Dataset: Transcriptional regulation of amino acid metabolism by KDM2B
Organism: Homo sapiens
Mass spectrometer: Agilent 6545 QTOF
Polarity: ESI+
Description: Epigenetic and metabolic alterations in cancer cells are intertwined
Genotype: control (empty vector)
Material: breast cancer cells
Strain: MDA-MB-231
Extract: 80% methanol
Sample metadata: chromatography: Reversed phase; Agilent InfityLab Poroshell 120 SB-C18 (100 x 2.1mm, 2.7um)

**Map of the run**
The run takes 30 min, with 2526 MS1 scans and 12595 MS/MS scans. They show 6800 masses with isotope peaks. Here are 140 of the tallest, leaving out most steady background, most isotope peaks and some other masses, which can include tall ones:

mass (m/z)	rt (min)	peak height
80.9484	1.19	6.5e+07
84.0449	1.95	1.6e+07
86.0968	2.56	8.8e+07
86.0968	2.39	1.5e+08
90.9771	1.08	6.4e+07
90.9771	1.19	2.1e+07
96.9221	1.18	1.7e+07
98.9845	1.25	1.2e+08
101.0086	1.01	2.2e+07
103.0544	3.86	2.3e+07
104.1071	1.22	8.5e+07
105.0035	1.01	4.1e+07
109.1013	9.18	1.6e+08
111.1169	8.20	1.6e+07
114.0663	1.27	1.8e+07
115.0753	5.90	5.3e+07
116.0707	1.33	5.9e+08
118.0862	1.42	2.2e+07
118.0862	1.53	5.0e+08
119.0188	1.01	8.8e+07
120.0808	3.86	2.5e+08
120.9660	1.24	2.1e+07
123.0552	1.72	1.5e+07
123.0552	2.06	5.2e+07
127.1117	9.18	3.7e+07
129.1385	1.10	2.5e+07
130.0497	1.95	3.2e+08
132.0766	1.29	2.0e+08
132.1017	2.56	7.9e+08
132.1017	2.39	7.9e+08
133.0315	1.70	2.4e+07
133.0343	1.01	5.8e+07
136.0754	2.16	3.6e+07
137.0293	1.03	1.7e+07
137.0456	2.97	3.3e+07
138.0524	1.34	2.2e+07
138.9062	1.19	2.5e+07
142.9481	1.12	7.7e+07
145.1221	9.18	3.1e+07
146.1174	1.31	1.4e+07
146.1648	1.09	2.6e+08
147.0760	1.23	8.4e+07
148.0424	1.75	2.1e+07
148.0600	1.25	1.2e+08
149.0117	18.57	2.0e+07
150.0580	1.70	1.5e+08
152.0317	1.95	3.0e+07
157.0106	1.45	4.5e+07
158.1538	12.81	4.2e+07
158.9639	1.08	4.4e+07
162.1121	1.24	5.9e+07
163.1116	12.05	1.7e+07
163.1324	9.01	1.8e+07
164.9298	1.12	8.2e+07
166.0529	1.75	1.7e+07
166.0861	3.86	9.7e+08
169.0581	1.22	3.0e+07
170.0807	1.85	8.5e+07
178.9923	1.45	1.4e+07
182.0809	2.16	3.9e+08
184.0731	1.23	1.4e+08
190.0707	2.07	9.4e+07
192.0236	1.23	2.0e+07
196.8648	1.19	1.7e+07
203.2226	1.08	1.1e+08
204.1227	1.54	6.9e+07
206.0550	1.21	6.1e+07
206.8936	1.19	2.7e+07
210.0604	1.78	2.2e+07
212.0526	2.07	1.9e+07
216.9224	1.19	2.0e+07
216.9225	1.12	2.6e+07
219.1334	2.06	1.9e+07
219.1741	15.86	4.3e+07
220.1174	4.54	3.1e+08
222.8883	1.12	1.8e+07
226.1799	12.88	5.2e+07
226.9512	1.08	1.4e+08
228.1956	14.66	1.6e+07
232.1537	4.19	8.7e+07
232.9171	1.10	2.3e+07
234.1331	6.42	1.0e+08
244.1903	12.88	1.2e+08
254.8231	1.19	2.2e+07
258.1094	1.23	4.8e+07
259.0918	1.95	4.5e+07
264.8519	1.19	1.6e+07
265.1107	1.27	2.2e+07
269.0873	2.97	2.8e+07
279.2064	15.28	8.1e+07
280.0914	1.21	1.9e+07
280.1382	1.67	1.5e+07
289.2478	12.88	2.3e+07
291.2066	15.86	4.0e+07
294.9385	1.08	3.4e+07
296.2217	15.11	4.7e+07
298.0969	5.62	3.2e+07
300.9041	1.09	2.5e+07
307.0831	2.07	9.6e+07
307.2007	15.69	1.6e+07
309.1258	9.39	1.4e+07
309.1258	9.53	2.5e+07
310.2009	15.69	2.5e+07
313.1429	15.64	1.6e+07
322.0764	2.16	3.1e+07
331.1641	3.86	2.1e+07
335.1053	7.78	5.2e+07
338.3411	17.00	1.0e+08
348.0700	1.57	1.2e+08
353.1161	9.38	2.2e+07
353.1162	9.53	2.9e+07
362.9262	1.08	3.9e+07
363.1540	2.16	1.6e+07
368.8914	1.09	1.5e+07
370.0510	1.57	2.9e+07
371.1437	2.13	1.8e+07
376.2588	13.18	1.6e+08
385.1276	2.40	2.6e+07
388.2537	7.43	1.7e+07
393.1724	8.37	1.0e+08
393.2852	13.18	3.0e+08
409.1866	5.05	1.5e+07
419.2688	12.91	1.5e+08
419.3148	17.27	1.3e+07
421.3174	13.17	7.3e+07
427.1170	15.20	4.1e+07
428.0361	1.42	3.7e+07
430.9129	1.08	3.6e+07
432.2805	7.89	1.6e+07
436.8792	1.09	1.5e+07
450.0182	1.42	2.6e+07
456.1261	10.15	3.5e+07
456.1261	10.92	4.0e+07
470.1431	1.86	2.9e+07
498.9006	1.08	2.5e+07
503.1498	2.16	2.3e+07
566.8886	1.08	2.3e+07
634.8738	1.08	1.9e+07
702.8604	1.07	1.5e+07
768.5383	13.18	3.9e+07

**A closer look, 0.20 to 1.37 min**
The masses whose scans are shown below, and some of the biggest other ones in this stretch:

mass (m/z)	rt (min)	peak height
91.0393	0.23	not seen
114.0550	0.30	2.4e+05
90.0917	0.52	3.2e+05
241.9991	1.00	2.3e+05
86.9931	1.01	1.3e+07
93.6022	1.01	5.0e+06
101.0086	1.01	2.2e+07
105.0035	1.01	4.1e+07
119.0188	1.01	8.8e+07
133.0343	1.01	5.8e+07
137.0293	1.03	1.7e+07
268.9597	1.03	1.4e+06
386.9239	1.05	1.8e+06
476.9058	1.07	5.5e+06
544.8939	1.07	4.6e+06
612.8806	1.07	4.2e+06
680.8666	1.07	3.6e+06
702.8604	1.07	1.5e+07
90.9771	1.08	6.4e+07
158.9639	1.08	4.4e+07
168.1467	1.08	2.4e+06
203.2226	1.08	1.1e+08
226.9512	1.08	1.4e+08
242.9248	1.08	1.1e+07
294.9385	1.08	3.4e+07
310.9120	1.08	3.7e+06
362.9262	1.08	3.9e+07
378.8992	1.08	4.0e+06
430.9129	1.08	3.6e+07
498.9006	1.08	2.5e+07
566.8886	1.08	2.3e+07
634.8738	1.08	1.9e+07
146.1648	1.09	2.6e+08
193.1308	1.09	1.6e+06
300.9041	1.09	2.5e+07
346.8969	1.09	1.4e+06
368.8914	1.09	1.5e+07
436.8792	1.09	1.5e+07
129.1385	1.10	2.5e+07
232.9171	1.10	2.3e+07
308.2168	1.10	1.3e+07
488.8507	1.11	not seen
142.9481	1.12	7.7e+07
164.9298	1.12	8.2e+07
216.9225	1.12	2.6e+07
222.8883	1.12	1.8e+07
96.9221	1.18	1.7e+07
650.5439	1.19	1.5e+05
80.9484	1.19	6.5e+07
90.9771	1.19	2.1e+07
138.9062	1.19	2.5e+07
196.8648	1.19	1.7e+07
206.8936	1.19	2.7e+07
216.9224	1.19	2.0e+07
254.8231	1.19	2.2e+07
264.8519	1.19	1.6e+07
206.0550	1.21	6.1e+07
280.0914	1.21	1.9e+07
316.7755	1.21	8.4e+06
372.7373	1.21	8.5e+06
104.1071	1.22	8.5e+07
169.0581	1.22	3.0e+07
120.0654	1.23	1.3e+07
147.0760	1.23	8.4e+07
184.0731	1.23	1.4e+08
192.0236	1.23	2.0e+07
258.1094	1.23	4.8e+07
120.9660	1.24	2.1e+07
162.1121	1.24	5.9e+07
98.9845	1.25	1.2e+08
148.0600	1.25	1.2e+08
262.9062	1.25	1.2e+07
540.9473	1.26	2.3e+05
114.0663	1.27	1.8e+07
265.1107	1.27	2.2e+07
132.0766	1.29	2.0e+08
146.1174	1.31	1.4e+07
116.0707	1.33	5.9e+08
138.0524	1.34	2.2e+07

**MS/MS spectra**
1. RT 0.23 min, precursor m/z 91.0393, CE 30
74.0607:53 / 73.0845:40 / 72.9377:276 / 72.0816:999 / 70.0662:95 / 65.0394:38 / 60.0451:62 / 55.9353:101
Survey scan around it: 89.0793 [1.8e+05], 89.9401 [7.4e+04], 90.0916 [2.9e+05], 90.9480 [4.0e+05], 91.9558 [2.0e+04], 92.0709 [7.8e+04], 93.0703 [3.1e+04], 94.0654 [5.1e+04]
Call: Unknown.

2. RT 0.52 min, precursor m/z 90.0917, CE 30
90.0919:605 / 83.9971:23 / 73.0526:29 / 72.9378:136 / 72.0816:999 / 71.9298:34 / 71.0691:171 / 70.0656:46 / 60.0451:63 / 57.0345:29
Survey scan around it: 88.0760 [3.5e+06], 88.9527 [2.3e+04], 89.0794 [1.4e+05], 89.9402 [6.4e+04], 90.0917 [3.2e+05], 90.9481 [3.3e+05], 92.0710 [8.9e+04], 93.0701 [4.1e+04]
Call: Likely formula C4H11NO ([M+H]+, ion C4H12NO+).
Chance of each structure for C4H11NO [M+H]+: Dimethylethanolamine, CN(C)CCO 0.28; 2-(ethylamino)ethanol, CCNCCO 0.04; something else 0.68
Peak formulas, by exact mass: 60.0451 C2H6NO+; 72.0816 C4H10N+; 90.0919 C4H12NO+ precursor

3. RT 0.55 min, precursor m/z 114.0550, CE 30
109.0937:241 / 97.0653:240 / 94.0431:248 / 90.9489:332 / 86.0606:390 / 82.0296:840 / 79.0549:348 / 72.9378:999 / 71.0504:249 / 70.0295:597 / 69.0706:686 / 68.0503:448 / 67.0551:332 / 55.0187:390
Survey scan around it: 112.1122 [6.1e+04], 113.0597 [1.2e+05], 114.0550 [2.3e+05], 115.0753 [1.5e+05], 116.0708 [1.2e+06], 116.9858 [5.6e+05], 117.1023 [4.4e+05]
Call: Tentative composition C5H8NO2+. May be an in-source fragment.

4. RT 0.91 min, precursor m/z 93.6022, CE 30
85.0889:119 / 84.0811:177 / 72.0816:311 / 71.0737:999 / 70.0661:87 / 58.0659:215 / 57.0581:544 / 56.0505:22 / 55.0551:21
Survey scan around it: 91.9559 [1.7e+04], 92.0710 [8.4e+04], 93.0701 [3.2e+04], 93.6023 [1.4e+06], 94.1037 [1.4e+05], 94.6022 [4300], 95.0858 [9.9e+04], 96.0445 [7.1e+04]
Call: Unknown.

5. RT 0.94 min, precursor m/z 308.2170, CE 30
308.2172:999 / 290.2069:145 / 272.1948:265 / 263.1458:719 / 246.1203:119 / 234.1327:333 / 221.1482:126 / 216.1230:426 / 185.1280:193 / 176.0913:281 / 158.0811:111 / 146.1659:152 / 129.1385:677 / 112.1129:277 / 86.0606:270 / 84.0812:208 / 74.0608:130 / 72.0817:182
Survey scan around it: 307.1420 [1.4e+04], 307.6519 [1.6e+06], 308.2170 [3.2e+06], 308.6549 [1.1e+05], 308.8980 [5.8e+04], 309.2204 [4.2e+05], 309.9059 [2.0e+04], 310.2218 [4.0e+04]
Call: Likely formula C13H29N3O5 ([M+H]+, ion C13H30N3O5+). Likely class: Organooxygen compounds.
Peak formulas, by exact mass: 72.0817 C4H10N+; 74.0608 C3H8NO+; 84.0812 C5H10N+; 86.0606 C4H8NO+; 112.1129 C7H14N+; 129.1385 C7H17N2+; 146.1659 C7H20N3+; 158.0811 C7H12NO3+; 176.0913 C7H14NO4+; 216.1230 C10H18NO4+; 308.2172 C13H30N3O5+ precursor

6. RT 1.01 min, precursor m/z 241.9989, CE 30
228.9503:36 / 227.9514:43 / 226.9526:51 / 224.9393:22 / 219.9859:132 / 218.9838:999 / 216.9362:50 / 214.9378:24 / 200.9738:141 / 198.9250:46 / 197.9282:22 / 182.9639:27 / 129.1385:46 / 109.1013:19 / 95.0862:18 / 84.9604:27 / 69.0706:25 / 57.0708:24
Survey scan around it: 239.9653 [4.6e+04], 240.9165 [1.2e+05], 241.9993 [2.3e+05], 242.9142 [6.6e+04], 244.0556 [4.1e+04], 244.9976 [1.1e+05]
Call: Likely inorganic or metal-containing ion.

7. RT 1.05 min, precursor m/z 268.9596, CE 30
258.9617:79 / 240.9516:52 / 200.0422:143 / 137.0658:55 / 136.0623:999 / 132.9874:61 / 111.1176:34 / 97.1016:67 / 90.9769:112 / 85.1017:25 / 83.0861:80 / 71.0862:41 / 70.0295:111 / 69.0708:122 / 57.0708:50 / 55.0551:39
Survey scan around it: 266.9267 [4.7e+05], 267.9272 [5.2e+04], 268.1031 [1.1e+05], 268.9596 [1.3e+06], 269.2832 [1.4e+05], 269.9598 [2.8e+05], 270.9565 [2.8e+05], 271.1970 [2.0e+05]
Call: Unknown.

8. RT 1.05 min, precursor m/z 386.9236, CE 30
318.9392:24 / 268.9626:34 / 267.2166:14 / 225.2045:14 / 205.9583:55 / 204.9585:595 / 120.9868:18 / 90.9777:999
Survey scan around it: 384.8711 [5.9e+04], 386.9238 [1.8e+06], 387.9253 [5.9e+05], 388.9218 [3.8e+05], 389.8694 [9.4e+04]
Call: Likely inorganic or metal-containing ion.

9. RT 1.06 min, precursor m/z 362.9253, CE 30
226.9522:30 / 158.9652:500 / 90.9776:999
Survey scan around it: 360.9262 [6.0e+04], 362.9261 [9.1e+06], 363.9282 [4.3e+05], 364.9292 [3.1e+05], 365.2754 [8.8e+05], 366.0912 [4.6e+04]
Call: Likely salt cluster ion.

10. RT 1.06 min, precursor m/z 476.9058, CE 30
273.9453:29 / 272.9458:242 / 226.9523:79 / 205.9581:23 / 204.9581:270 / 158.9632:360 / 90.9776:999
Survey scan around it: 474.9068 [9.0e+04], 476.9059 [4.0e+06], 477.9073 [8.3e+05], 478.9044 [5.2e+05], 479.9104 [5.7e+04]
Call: Likely inorganic or metal-containing ion.

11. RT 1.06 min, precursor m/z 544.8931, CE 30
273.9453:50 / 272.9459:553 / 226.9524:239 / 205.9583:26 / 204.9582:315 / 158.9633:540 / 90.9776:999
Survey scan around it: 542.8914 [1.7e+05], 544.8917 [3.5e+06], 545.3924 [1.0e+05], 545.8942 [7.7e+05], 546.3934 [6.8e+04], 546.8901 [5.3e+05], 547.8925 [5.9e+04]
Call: Likely inorganic or metal-containing ion.

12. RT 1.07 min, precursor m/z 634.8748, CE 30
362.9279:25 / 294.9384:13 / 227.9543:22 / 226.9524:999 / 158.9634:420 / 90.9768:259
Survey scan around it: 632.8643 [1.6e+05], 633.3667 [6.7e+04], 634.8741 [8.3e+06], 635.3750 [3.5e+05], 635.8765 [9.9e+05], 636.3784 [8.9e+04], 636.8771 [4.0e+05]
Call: Likely salt cluster ion.

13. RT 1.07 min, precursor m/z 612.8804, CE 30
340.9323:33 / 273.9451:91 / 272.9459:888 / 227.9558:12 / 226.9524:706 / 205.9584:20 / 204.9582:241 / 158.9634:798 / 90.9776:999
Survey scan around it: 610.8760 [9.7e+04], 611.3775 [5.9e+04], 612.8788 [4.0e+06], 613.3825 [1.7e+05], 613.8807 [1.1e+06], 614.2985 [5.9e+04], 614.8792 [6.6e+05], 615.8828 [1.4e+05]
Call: Likely inorganic or metal-containing ion.

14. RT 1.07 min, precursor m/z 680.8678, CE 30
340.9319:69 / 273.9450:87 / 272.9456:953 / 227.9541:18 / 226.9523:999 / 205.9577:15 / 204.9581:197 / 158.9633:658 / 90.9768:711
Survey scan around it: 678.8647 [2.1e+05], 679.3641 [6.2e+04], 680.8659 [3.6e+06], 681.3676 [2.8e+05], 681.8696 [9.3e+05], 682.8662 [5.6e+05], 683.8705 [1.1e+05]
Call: Likely inorganic or metal-containing ion.

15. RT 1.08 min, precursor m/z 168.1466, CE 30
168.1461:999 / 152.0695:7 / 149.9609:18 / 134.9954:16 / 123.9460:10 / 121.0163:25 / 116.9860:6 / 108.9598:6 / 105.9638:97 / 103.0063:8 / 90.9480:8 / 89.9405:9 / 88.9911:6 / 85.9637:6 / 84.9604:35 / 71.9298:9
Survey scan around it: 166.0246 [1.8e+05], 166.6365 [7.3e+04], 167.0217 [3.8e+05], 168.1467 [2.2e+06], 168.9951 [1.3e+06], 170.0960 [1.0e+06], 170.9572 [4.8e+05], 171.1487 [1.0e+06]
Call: Ion formula C7H19N3Na+; adduct and structure open. This ion alone may not settle the call.

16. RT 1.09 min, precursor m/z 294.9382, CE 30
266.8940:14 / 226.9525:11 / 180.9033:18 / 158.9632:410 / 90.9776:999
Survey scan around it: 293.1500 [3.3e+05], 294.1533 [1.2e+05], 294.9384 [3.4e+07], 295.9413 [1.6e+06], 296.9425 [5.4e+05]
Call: Likely salt cluster ion.

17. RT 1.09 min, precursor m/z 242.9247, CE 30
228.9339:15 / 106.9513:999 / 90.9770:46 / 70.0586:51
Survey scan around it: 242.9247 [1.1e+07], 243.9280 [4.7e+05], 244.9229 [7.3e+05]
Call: Likely inorganic or metal-containing ion.

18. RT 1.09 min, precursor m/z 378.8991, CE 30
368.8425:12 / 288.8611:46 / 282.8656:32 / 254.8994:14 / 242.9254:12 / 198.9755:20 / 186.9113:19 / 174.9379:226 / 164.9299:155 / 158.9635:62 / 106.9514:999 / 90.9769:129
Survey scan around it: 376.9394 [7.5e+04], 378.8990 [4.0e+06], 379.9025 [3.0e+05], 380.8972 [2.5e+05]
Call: Likely inorganic or metal-containing ion.

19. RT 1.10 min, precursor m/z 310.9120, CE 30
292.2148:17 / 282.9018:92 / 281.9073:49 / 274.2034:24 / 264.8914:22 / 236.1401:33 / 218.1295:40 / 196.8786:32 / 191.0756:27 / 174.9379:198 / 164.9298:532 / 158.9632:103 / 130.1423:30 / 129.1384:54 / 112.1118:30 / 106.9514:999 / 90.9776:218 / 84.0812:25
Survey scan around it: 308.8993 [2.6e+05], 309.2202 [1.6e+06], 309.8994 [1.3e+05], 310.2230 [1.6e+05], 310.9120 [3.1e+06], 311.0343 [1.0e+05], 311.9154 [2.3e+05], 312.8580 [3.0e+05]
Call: Likely inorganic or metal-containing ion.

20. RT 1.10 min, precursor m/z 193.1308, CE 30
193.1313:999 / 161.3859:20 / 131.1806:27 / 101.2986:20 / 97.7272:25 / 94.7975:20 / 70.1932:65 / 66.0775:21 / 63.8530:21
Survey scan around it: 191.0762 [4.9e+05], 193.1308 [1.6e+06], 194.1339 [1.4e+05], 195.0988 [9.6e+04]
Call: Ion formula C9H18N2NaO+; adduct and structure open. This ion alone may not settle the call.

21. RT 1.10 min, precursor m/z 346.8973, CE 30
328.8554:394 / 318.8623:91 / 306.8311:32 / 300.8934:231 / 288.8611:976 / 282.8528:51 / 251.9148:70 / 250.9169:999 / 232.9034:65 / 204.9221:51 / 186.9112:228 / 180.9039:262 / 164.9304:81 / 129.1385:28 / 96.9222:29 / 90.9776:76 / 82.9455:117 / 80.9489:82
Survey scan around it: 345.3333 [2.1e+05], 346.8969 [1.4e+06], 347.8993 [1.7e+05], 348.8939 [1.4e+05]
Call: Likely inorganic or metal-containing ion.

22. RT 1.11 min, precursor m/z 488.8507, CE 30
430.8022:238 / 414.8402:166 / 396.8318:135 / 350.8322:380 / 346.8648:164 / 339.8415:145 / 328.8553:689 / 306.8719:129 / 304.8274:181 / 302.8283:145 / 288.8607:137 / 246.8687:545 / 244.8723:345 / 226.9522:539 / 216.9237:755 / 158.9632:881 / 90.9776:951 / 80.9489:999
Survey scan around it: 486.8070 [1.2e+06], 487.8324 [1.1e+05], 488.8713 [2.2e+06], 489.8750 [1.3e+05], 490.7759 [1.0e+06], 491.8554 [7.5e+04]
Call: Likely inorganic or metal-containing ion.

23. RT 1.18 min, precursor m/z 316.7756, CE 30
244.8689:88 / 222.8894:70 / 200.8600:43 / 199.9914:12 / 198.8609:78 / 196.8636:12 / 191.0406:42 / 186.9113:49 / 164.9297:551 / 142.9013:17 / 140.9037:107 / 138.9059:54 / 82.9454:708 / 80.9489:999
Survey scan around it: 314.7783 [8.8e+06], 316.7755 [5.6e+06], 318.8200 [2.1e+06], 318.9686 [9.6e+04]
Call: Likely inorganic or metal-containing ion.

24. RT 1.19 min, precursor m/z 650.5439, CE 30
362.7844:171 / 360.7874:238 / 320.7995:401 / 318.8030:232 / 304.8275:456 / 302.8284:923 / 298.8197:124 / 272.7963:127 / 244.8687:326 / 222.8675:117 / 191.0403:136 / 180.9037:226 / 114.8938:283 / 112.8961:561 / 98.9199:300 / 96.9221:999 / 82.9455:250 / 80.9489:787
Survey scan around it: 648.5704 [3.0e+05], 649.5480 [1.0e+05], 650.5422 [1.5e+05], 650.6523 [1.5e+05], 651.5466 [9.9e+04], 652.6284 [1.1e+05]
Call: Likely inorganic or metal-containing ion.

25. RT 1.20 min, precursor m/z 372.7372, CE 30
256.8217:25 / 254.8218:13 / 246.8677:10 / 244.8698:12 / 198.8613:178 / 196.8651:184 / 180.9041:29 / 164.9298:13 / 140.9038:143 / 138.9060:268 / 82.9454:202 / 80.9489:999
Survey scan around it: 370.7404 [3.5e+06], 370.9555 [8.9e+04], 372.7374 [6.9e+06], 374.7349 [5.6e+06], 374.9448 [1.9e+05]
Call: Likely inorganic or metal-containing ion.

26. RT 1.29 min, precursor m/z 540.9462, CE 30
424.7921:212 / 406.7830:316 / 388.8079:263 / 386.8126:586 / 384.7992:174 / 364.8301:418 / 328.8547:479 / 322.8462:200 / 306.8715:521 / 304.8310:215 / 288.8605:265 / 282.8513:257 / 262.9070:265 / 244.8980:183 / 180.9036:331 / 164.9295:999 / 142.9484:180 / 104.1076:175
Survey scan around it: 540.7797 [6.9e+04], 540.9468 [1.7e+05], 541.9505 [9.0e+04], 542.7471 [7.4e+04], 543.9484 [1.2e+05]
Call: Likely inorganic or metal-containing ion.

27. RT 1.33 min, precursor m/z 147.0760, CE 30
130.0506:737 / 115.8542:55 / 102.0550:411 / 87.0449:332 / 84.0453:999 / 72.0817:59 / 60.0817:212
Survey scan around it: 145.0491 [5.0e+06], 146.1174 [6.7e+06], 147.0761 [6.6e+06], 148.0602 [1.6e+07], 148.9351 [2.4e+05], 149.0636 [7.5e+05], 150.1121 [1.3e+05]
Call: [M+H]+ of C5H10N2O3, probably Glutamine, NC(=O)CCC(N)C(=O)O.
Chance of each structure for C5H10N2O3 [M+H]+: Glutamine, NC(=O)CCC(N)C(=O)O 0.89; something else 0.11
Peak formulas, by exact mass: 60.0817 C3H10N+; 72.0817 C4H10N+; 84.0453 C4H6NO+; 87.0449 C4H7O2+; 102.0550 C4H8NO2+; 130.0506 C5H8NO3+

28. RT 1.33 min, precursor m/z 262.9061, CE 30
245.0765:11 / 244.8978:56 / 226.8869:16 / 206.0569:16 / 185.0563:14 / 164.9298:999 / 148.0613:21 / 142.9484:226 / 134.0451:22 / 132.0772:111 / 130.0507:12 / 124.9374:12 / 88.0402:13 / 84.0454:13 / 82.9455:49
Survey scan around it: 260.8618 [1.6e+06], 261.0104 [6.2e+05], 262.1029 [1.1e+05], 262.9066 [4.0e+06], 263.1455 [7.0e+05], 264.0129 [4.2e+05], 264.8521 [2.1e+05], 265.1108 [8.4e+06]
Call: Likely inorganic or metal-containing ion.

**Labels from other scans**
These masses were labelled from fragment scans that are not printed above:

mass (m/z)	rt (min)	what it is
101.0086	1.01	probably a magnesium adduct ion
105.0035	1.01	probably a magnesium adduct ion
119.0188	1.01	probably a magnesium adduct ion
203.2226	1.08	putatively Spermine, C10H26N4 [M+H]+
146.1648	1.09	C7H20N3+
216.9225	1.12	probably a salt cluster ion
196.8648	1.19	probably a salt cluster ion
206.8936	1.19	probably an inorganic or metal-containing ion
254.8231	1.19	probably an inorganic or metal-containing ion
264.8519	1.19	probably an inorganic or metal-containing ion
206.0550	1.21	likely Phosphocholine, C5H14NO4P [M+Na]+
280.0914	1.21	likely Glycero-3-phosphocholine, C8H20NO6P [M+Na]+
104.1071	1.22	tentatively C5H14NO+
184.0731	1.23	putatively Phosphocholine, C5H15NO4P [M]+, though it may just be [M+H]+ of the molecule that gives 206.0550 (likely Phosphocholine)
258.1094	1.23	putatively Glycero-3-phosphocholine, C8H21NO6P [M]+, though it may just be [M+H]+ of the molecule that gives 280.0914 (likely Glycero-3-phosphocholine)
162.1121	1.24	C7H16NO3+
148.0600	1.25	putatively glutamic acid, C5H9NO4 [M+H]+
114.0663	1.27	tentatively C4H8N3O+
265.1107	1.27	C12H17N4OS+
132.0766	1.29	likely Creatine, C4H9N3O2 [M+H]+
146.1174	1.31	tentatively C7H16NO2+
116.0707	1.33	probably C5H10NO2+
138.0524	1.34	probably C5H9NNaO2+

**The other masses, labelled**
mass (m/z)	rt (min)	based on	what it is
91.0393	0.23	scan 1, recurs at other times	unknown (perhaps background, or a peak's tail)
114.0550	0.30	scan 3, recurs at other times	tentatively C5H8NO2+ (perhaps background, or a peak's tail)
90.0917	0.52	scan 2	probably C4H11NO [M+H]+
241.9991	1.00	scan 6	probably an inorganic or metal-containing ion
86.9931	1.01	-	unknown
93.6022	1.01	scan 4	unknown
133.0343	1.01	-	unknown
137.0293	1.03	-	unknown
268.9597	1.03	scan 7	unknown
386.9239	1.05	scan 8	probably an inorganic or metal-containing ion
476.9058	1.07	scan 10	probably an inorganic or metal-containing ion
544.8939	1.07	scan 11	probably an inorganic or metal-containing ion
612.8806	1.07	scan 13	probably an inorganic or metal-containing ion
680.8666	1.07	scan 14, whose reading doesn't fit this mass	unknown
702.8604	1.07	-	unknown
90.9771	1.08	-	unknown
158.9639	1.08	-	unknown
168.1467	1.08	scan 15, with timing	probably [M+Na]+ of the molecule that gives 146.1648 (C7H19N3)
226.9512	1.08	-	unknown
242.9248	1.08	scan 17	probably an inorganic or metal-containing ion
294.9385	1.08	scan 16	probably a salt cluster ion
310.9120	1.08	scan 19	probably an inorganic or metal-containing ion
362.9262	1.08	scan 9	probably a salt cluster ion
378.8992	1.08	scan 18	probably an inorganic or metal-containing ion
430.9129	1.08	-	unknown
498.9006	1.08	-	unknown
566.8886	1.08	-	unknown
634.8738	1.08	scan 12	probably a salt cluster ion
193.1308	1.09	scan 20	probably C9H18N2NaO+
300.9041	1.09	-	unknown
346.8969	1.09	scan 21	probably an inorganic or metal-containing ion
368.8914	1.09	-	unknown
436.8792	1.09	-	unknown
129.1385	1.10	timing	probably [M+H-NH3]+ of the molecule that gives 146.1648 (C7H19N3)
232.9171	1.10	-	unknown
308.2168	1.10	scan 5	probably C13H29N3O5 [M+H]+
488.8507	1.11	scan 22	probably an inorganic or metal-containing ion (not in the survey scan, so doubtful)
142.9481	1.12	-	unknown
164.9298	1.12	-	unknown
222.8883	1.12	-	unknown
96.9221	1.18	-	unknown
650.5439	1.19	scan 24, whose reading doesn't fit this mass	unknown
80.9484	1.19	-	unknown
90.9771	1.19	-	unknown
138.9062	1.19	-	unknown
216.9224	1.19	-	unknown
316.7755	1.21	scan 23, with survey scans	probably an isotope peak of 314.7784
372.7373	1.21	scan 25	probably an inorganic or metal-containing ion
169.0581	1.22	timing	probably [M+Na]+ of the molecule that gives 147.0760 (likely Glutamine)
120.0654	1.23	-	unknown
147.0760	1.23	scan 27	likely Glutamine, C5H10N2O3 [M+H]+
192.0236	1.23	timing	probably [M+2Na-H]+ of the molecule that gives 148.0600 (putatively glutamic acid)
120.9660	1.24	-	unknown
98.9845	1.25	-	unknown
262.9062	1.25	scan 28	probably an inorganic or metal-containing ion
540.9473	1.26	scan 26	probably an inorganic or metal-containing ion

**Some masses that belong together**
- At 1.09 min, 3 masses probably come from one molecule, C7H19N3: 146.1648 [M+H]+, 168.1467 [M+Na]+ and 129.1385 [M+H-NH3]+.
- At 1.23 min, 2 masses probably come from one molecule, likely Glutamine (C5H10N2O3): 147.0760 [M+H]+ and 169.0581 [M+Na]+.
- At 1.25 min, 2 masses probably come from one molecule, putatively glutamic acid (C5H9NO4): 148.0600 [M+H]+ and 192.0236 [M+2Na-H]+.